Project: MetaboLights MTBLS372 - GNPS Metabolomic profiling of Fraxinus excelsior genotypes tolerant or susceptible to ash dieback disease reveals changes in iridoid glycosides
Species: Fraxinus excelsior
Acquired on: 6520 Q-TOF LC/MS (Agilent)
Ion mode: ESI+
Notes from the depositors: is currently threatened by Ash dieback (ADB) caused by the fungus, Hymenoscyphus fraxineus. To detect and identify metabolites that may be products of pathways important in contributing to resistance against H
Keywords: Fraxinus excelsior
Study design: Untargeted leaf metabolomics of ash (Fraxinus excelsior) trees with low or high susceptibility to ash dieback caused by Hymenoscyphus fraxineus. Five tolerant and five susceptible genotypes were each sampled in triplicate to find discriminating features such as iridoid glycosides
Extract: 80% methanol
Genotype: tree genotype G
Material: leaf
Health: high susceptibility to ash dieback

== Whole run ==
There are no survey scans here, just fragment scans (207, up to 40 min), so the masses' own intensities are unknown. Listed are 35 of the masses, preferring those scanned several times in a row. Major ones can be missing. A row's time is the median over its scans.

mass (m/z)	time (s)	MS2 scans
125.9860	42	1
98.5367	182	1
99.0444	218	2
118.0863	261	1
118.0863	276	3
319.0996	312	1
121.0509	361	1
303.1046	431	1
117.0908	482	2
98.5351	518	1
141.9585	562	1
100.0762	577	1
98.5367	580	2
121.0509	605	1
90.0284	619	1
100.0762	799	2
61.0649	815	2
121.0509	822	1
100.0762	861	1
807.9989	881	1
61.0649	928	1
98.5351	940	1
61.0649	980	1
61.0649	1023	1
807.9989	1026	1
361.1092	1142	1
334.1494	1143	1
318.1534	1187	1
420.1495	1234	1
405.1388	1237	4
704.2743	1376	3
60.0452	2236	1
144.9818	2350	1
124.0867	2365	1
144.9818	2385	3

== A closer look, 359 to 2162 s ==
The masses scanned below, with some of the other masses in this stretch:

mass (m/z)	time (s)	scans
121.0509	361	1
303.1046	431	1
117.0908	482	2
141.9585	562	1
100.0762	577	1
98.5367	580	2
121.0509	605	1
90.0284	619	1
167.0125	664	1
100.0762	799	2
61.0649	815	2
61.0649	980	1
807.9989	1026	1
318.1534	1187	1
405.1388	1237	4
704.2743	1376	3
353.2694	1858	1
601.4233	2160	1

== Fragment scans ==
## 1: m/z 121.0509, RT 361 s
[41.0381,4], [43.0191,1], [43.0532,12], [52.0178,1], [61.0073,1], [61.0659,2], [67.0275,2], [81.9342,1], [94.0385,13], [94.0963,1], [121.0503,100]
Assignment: [M+H]+ of C5H4N4; probably Purine, c1ncc2nc[nH]c2n1 or a near isomer.

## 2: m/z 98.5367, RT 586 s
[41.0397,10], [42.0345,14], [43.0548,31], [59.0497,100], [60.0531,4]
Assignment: No formula scored well. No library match.

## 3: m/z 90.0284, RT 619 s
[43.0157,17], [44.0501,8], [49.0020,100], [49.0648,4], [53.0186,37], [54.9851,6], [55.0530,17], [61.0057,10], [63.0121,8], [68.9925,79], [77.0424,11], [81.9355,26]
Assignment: No formula scored well. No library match.

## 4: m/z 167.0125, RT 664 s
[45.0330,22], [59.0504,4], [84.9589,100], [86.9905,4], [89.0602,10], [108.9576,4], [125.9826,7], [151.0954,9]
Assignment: Small ions: 45.0330 C2H5O+. No formula scored well. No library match.

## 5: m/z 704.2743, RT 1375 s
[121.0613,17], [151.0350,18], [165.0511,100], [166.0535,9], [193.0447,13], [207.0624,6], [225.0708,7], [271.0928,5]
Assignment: Tentative composition C31H46NO17+. Another ion of the same compound would help confirm this. Some main peaks are unassigned, so the spectrum may be mixed.

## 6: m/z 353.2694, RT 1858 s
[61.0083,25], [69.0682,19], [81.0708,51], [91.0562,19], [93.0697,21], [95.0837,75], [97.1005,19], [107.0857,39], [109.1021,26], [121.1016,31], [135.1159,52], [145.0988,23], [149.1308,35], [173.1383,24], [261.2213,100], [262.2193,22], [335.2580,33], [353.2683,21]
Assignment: Tentatively the lipid MG 18:3 (C21H36O4, [M+H]+). Estimated probability 0.53.
Fragment ions:
  m/z 353.2683 C21H37O4+ (precursor)
  m/z 335.2580 C21H35O3+ loss of H2O
  m/z 261.2213 C18H29O+ loss of C3H8O3
  m/z 149.1308 C11H17+
  m/z 135.1159 C10H15+
  m/z 121.1016 C9H13+
  m/z 107.0857 C8H11+
  m/z 97.1005 C7H13+
  m/z 93.0697 C7H9+
  m/z 81.0708 C6H9+

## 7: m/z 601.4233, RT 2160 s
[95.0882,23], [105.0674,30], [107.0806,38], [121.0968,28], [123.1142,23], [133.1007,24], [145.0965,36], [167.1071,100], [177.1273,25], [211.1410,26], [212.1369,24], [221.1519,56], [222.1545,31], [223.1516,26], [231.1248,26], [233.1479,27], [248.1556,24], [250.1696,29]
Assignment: Small ions: 167.1071 C10H15O2+, 133.1007 C10H13+, 107.0806 C3H11N2O2+. No formula scored well. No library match.

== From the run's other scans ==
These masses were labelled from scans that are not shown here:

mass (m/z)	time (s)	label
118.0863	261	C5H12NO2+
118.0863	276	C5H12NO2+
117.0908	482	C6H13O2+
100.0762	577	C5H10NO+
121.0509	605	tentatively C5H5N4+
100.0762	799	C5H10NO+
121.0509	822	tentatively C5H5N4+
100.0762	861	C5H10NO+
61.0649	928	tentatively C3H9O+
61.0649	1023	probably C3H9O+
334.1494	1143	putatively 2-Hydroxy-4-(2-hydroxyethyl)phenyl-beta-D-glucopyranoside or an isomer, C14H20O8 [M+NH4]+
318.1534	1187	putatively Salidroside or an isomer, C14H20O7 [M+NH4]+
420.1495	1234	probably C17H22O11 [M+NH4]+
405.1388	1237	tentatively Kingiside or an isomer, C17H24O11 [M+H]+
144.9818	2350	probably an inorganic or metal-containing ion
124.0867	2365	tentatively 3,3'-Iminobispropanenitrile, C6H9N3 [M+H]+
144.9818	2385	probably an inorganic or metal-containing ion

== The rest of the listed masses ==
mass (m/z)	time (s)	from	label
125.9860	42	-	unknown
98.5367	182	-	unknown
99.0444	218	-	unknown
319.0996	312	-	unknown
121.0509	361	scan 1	likely Purine or an isomer, C5H4N4 [M+H]+
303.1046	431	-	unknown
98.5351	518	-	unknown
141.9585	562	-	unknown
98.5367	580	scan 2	unknown
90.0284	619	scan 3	unknown
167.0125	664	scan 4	unknown
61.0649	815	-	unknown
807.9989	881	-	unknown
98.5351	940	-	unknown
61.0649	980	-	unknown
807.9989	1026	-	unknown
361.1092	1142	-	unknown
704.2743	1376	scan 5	tentatively C31H46NO17+ (the spectrum may be mixed)
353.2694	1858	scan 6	tentatively MG 18:3, C21H36O4 [M+H]+
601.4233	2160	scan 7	unknown
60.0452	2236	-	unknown